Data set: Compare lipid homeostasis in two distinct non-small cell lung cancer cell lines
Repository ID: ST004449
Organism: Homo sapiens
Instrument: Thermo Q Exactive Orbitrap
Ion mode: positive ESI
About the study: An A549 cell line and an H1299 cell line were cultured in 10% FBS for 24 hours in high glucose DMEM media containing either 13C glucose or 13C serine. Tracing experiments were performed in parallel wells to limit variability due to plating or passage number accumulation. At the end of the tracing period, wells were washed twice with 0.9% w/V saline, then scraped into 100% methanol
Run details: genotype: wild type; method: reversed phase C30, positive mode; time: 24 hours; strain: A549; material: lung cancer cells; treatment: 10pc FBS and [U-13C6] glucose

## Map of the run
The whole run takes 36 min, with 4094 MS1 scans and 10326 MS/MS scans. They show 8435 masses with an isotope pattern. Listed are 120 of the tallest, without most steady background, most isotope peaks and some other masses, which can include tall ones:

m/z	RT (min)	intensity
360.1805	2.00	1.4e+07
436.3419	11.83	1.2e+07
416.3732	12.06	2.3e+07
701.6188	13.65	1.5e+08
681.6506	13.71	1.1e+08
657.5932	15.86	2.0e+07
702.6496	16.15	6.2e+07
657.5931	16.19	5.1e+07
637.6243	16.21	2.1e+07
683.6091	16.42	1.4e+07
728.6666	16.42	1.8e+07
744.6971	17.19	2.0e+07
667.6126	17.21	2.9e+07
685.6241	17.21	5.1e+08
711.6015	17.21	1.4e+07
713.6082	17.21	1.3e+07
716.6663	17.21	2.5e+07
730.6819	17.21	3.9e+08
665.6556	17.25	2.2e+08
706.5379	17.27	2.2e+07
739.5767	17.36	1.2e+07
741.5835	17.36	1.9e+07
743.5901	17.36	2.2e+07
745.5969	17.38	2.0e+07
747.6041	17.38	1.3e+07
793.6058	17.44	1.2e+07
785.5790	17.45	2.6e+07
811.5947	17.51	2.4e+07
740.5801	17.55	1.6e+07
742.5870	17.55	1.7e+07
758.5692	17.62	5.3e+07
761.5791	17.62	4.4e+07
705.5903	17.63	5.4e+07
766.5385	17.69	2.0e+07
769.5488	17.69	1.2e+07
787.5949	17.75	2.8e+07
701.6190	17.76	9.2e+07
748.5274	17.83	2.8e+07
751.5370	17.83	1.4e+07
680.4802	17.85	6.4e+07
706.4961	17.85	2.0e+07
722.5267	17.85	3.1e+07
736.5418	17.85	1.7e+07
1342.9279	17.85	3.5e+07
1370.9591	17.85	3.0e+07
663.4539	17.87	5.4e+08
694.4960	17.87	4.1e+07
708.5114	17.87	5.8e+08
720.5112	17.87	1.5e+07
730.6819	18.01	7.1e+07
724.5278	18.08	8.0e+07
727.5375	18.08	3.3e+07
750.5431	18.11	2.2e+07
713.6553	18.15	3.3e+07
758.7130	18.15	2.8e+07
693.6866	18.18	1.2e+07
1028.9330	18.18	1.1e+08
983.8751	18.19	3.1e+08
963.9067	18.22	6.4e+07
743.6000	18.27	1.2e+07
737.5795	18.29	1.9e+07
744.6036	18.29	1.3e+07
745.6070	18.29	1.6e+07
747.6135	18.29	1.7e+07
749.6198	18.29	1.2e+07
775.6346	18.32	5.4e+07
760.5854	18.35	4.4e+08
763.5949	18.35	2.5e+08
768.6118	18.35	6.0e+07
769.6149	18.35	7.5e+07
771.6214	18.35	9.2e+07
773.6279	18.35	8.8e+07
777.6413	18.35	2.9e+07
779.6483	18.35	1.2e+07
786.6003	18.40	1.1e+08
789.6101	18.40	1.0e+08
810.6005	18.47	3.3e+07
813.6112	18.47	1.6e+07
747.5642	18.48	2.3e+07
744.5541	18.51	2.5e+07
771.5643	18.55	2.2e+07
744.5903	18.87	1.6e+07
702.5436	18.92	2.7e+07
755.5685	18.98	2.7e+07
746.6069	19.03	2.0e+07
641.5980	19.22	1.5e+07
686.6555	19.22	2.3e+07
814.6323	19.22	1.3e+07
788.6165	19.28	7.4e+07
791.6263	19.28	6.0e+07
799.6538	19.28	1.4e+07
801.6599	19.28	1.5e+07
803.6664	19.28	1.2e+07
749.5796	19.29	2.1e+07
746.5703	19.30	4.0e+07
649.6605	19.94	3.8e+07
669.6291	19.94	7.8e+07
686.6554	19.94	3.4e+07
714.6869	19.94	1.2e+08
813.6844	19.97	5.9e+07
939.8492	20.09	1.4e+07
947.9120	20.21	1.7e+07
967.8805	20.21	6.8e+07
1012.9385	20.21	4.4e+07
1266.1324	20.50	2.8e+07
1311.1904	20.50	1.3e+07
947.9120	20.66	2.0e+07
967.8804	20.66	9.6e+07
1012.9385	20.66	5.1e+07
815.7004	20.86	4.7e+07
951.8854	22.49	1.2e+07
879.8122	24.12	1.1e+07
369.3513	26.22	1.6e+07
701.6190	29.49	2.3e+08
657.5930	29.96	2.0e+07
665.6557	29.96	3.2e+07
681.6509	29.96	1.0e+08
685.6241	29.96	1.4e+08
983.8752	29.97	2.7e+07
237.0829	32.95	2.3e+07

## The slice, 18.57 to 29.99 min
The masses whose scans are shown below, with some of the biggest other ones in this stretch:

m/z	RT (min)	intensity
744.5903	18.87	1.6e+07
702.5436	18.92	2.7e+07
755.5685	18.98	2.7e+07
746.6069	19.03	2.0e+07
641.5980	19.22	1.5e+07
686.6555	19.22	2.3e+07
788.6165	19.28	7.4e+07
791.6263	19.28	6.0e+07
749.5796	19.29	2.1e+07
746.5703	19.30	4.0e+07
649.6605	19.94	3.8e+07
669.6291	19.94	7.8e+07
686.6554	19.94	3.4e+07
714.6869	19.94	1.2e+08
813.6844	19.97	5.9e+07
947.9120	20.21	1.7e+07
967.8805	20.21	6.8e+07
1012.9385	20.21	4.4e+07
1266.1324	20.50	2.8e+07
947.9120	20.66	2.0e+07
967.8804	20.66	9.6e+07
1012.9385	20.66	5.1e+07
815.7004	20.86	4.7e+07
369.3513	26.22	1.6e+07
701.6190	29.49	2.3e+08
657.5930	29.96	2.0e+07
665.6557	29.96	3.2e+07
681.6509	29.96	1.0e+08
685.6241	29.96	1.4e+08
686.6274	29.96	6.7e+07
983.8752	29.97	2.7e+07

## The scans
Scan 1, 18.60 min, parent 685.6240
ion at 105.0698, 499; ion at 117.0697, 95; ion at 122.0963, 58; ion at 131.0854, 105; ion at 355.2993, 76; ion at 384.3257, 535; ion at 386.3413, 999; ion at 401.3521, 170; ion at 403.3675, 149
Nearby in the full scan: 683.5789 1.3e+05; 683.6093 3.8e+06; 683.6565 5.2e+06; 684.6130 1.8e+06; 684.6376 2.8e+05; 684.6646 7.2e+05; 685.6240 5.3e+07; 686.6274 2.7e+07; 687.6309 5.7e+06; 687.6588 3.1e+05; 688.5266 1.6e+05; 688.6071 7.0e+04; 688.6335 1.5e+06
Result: Best ion formula, uncertain: C44H81N2O3+. Confidence 0.67.
Ranked candidates for C44H80N2O3 [M+H]+:
CCCCCCCCCCCCCCCCCC(=O)NCc1cccc(CNC(=O)CCCCCCCCCCC(O)CCCCCC)c1: 0.15
CCCCCCCCCCCCCCCCCC(=O)NCc1ccc(CNC(=O)CCCCCCCCCCC(O)CCCCCC)cc1 (in silico): 0.04
none of these: 0.81
Fragment ions:
105.0698: C8H9+
117.0697: C9H9+
122.0963: C8H12N+
131.0854: C10H11+
355.2993: C25H39O+
384.3257: C26H42NO+
386.3413: C26H44NO+
401.3521: C26H45N2O+
403.3675: C26H47N2O+

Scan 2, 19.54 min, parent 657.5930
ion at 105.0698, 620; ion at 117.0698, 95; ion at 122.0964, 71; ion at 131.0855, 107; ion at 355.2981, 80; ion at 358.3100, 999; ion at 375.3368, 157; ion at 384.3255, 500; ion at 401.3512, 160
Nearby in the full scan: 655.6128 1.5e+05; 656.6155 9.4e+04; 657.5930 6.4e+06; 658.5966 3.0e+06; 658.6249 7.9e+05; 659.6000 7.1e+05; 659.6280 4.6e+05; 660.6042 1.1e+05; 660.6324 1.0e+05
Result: Best ion formula, uncertain: C42H77N2O3+. Confidence 0.65.
Fragment ions:
105.0698: C8H9+
117.0698: C9H9+
122.0964: C8H12N+
131.0855: C10H11+
355.2981: C25H39O+
358.3100: C24H40NO+
375.3368: C24H43N2O+
384.3255: C26H42NO+
401.3512: C26H45N2O+

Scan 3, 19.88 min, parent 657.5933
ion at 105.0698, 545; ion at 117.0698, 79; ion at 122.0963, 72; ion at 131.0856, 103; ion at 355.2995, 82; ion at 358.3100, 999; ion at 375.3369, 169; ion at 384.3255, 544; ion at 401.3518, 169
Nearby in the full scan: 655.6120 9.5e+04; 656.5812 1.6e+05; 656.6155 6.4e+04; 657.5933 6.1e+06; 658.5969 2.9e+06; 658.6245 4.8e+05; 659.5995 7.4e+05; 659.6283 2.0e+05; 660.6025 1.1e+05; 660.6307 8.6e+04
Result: Best ion formula, uncertain: C42H77N2O3+. Confidence 0.65.
Fragment ions:
105.0698: C8H9+
117.0698: C9H9+
122.0963: C8H12N+
131.0856: C10H11+
355.2995: C25H39O+
358.3100: C24H40NO+
375.3369: C24H43N2O+
384.3255: C26H42NO+
401.3518: C26H45N2O+

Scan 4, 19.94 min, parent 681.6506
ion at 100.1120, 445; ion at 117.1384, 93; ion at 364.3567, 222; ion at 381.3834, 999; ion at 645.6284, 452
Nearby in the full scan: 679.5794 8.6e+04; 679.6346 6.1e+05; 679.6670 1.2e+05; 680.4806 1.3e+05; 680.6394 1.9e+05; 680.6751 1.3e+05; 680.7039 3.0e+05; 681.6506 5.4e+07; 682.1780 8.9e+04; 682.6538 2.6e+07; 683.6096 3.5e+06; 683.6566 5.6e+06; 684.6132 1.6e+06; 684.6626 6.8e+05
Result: Tentatively CCCCCCC(O)CCCCCCCCCCC(=O)NCCCCCCNC(=O)CCCCCCCCCCC(O)CCCCCC or a related isomer (C42H84N2O4, [M+H]+). Confidence 0.51. Class: Fatty Acyls.
Fragment ions:
100.1120: C6H14N+
117.1384: C6H17N2+
364.3567: C24H46NO+
381.3834: C24H49N2O+
645.6284: C42H81N2O2+ (2 H2O lost)

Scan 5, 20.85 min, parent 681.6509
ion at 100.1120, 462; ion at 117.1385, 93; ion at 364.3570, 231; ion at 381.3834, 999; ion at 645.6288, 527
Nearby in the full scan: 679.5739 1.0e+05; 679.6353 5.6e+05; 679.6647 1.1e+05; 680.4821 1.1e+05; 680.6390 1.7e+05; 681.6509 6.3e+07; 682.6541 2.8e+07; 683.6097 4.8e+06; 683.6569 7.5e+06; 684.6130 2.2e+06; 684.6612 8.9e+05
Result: Tentatively CCCCCCC(O)CCCCCCCCCCC(=O)NCCCCCCNC(=O)CCCCCCCCCCC(O)CCCCCC or a related isomer (C42H84N2O4, [M+H]+). Confidence 0.51. Class: Fatty Acyls.
Fragment ions:
100.1120: C6H14N+
117.1385: C6H17N2+
364.3570: C24H46NO+
381.3834: C24H49N2O+
645.6288: C42H81N2O2+ (2 H2O lost)

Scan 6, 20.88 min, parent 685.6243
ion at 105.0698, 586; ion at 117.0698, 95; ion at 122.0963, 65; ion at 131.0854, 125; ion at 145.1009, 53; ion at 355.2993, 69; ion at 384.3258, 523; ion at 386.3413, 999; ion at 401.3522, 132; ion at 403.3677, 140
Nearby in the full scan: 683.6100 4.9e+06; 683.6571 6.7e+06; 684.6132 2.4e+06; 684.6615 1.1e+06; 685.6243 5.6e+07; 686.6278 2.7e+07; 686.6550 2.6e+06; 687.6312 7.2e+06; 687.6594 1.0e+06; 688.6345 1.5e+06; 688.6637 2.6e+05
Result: Best ion formula, uncertain: C44H81N2O3+. Confidence 0.67.
Ranked candidates for C44H80N2O3 [M+H]+:
CCCCCCCCCCCCCCCCCC(=O)NCc1cccc(CNC(=O)CCCCCCCCCCC(O)CCCCCC)c1: 0.15
CCCCCCCCCCCCCCCCCC(=O)NCc1ccc(CNC(=O)CCCCCCCCCCC(O)CCCCCC)cc1 (in silico): 0.04
none of these: 0.81
Fragment ions:
105.0698: C8H9+
117.0698: C9H9+
122.0963: C8H12N+
131.0854: C10H11+
145.1009: C11H13+
355.2993: C25H39O+
384.3258: C26H42NO+
386.3413: C26H44NO+
401.3522: C26H45N2O+
403.3677: C26H47N2O+

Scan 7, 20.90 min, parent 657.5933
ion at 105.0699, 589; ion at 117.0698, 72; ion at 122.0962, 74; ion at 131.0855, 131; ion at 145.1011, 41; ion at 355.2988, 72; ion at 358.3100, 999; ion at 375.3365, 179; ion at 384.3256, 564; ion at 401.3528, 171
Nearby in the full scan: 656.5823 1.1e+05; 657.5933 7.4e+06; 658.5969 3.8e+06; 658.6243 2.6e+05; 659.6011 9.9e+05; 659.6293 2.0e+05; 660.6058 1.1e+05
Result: Best ion formula, uncertain: C42H77N2O3+. Confidence 0.65.
Fragment ions:
105.0699: C8H9+
117.0698: C9H9+
122.0962: C8H12N+
131.0855: C10H11+
145.1011: C11H13+
355.2988: C25H39O+
358.3100: C24H40NO+
375.3365: C24H43N2O+
384.3256: C26H42NO+
401.3528: C26H45N2O+

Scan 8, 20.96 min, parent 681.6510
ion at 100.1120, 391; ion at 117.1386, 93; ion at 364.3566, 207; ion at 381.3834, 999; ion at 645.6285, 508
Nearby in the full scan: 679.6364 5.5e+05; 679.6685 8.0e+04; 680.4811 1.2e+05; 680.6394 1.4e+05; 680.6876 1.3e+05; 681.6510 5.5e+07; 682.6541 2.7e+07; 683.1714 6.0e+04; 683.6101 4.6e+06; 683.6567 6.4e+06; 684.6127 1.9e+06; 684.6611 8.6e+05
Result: Tentatively CCCCCCC(O)CCCCCCCCCCC(=O)NCCCCCCNC(=O)CCCCCCCCCCC(O)CCCCCC or a related isomer (C42H84N2O4, [M+H]+). Confidence 0.51. Class: Fatty Acyls.
Fragment ions:
100.1120: C6H14N+
117.1386: C6H17N2+
364.3566: C24H46NO+
381.3834: C24H49N2O+
645.6285: C42H81N2O2+ (2 H2O lost)

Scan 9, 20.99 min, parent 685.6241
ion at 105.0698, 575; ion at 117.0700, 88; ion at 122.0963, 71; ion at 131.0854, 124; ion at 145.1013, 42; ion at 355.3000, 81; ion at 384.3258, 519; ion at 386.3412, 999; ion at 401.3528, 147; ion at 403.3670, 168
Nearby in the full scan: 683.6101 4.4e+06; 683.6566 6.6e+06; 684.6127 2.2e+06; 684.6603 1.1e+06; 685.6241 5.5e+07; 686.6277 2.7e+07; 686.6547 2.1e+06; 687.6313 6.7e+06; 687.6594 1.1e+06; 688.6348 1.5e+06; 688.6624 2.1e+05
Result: Best ion formula, uncertain: C44H81N2O3+. Confidence 0.67.
Ranked candidates for C44H80N2O3 [M+H]+:
CCCCCCCCCCCCCCCCCC(=O)NCc1cccc(CNC(=O)CCCCCCCCCCC(O)CCCCCC)c1: 0.15
CCCCCCCCCCCCCCCCCC(=O)NCc1ccc(CNC(=O)CCCCCCCCCCC(O)CCCCCC)cc1 (in silico): 0.04
none of these: 0.81
Fragment ions:
105.0698: C8H9+
117.0700: C9H9+
122.0963: C8H12N+
131.0854: C10H11+
145.1013: C11H13+
355.3000: C25H39O+
384.3258: C26H42NO+
386.3412: C26H44NO+
401.3528: C26H45N2O+
403.3670: C26H47N2O+

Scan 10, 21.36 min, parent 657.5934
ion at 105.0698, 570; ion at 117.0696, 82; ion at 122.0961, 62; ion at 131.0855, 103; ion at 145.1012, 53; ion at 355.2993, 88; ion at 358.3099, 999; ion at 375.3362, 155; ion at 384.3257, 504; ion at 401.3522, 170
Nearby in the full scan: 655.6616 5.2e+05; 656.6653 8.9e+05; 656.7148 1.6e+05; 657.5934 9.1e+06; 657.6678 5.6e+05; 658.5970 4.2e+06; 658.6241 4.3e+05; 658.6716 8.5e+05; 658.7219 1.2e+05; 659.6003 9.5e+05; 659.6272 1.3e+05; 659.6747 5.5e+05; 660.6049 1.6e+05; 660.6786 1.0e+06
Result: Best ion formula, uncertain: C42H77N2O3+. Confidence 0.65.
Fragment ions:
105.0698: C8H9+
117.0696: C9H9+
122.0961: C8H12N+
131.0855: C10H11+
145.1012: C11H13+
355.2993: C25H39O+
358.3099: C24H40NO+
375.3362: C24H43N2O+
384.3257: C26H42NO+
401.3522: C26H45N2O+

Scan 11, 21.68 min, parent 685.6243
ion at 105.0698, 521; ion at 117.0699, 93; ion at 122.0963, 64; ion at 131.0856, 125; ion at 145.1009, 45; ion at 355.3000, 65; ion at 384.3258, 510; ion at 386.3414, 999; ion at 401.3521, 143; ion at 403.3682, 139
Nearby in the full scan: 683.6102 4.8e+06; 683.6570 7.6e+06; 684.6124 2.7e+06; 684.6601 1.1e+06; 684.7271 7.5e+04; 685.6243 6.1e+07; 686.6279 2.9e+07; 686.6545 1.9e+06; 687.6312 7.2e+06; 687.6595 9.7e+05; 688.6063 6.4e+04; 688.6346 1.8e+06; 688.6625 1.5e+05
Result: Best ion formula, uncertain: C44H81N2O3+. Confidence 0.67.
Ranked candidates for C44H80N2O3 [M+H]+:
CCCCCCCCCCCCCCCCCC(=O)NCc1cccc(CNC(=O)CCCCCCCCCCC(O)CCCCCC)c1: 0.15
CCCCCCCCCCCCCCCCCC(=O)NCc1ccc(CNC(=O)CCCCCCCCCCC(O)CCCCCC)cc1 (in silico): 0.04
none of these: 0.81
Fragment ions:
105.0698: C8H9+
117.0699: C9H9+
122.0963: C8H12N+
131.0856: C10H11+
145.1009: C11H13+
355.3000: C25H39O+
384.3258: C26H42NO+
386.3414: C26H44NO+
401.3521: C26H45N2O+
403.3682: C26H47N2O+

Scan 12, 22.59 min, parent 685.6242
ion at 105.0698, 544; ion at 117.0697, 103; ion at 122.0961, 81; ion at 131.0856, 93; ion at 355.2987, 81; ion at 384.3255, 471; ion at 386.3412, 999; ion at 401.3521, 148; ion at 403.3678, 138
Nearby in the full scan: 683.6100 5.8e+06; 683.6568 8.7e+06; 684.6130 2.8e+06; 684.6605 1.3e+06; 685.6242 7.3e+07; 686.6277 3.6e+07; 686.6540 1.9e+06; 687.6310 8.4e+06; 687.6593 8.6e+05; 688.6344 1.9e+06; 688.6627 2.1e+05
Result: Best ion formula, uncertain: C44H81N2O3+. Confidence 0.67.
Ranked candidates for C44H80N2O3 [M+H]+:
CCCCCCCCCCCCCCCCCC(=O)NCc1cccc(CNC(=O)CCCCCCCCCCC(O)CCCCCC)c1: 0.15
CCCCCCCCCCCCCCCCCC(=O)NCc1ccc(CNC(=O)CCCCCCCCCCC(O)CCCCCC)cc1 (in silico): 0.04
none of these: 0.81
Fragment ions:
105.0698: C8H9+
117.0697: C9H9+
122.0961: C8H12N+
131.0856: C10H11+
355.2987: C25H39O+
384.3255: C26H42NO+
386.3412: C26H44NO+
401.3521: C26H45N2O+
403.3678: C26H47N2O+

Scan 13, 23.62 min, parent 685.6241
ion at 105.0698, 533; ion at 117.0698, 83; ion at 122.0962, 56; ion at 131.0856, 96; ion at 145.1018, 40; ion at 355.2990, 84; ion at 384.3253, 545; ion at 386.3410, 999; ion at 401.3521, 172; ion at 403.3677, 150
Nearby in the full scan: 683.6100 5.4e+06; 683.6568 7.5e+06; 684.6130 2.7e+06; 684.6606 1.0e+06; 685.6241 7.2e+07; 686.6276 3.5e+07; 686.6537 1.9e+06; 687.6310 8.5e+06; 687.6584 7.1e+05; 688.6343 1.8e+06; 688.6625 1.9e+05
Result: Best ion formula, uncertain: C44H81N2O3+. Confidence 0.67.
Ranked candidates for C44H80N2O3 [M+H]+:
CCCCCCCCCCCCCCCCCC(=O)NCc1cccc(CNC(=O)CCCCCCCCCCC(O)CCCCCC)c1: 0.15
CCCCCCCCCCCCCCCCCC(=O)NCc1ccc(CNC(=O)CCCCCCCCCCC(O)CCCCCC)cc1 (in silico): 0.04
none of these: 0.81
Fragment ions:
105.0698: C8H9+
117.0698: C9H9+
122.0962: C8H12N+
131.0856: C10H11+
145.1018: C11H13+
355.2990: C25H39O+
384.3253: C26H42NO+
386.3410: C26H44NO+
401.3521: C26H45N2O+
403.3677: C26H47N2O+

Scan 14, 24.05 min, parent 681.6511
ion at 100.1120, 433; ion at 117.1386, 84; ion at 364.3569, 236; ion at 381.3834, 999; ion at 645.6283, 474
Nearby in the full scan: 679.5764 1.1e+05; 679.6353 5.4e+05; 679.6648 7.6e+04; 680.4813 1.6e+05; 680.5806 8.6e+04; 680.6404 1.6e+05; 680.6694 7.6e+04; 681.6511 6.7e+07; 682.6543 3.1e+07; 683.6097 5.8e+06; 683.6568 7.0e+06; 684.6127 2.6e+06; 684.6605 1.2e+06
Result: Tentatively CCCCCCC(O)CCCCCCCCCCC(=O)NCCCCCCNC(=O)CCCCCCCCCCC(O)CCCCCC or a related isomer (C42H84N2O4, [M+H]+). Confidence 0.51. Class: Fatty Acyls.
Fragment ions:
100.1120: C6H14N+
117.1386: C6H17N2+
364.3569: C24H46NO+
381.3834: C24H49N2O+
645.6283: C42H81N2O2+ (2 H2O lost)

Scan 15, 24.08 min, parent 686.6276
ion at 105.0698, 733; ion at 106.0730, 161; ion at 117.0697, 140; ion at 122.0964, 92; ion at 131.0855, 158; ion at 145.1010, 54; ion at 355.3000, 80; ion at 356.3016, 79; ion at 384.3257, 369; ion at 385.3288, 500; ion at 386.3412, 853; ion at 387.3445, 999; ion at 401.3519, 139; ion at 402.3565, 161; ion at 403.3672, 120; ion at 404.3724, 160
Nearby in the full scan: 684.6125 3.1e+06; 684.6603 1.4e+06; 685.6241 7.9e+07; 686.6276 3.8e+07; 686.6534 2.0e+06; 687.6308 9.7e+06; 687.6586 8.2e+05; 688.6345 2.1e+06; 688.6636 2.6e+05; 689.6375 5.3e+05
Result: Formula candidates: C41H84NO6+, score 0.86. If C41H84NO6+: assigned product ions: 404.3724 C23H50NO4+, 402.3565 C23H48NO4+, 387.3445 C23H47O4+, 385.3288 C23H45O4+, 355.3000 C25H39O+, 145.1010 C11H13+, 131.0855 C10H11+, 122.0964 C8H12N+, 117.0697 C9H9+, 105.0698 C8H9+. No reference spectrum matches.

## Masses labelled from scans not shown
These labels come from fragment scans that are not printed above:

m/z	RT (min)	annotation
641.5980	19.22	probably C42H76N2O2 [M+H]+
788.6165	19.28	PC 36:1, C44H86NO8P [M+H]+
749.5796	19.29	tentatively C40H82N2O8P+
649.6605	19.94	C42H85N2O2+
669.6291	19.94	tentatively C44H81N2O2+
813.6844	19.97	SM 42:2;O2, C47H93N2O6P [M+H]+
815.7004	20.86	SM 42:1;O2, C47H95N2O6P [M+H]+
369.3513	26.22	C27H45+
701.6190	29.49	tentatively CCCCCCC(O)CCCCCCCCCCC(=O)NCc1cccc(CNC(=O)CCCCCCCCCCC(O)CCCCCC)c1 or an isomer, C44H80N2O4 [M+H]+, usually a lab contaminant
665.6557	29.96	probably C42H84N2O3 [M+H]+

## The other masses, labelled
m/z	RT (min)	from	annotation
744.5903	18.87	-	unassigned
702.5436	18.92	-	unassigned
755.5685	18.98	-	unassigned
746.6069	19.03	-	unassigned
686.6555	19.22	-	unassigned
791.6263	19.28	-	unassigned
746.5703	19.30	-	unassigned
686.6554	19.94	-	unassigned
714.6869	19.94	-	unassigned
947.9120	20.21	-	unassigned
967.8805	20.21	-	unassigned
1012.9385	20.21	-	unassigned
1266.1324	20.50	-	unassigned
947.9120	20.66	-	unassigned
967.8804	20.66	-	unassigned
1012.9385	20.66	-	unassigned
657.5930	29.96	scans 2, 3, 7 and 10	tentatively C42H77N2O3+
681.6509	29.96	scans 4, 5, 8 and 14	tentatively CCCCCCC(O)CCCCCCCCCCC(=O)NCCCCCCNC(=O)CCCCCCCCCCC(O)CCCCCC or an isomer, C42H84N2O4 [M+H]+, usually a lab contaminant
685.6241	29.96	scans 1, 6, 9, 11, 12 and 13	tentatively C44H81N2O3+
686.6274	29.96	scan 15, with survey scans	probably an isotope peak of 685.6241
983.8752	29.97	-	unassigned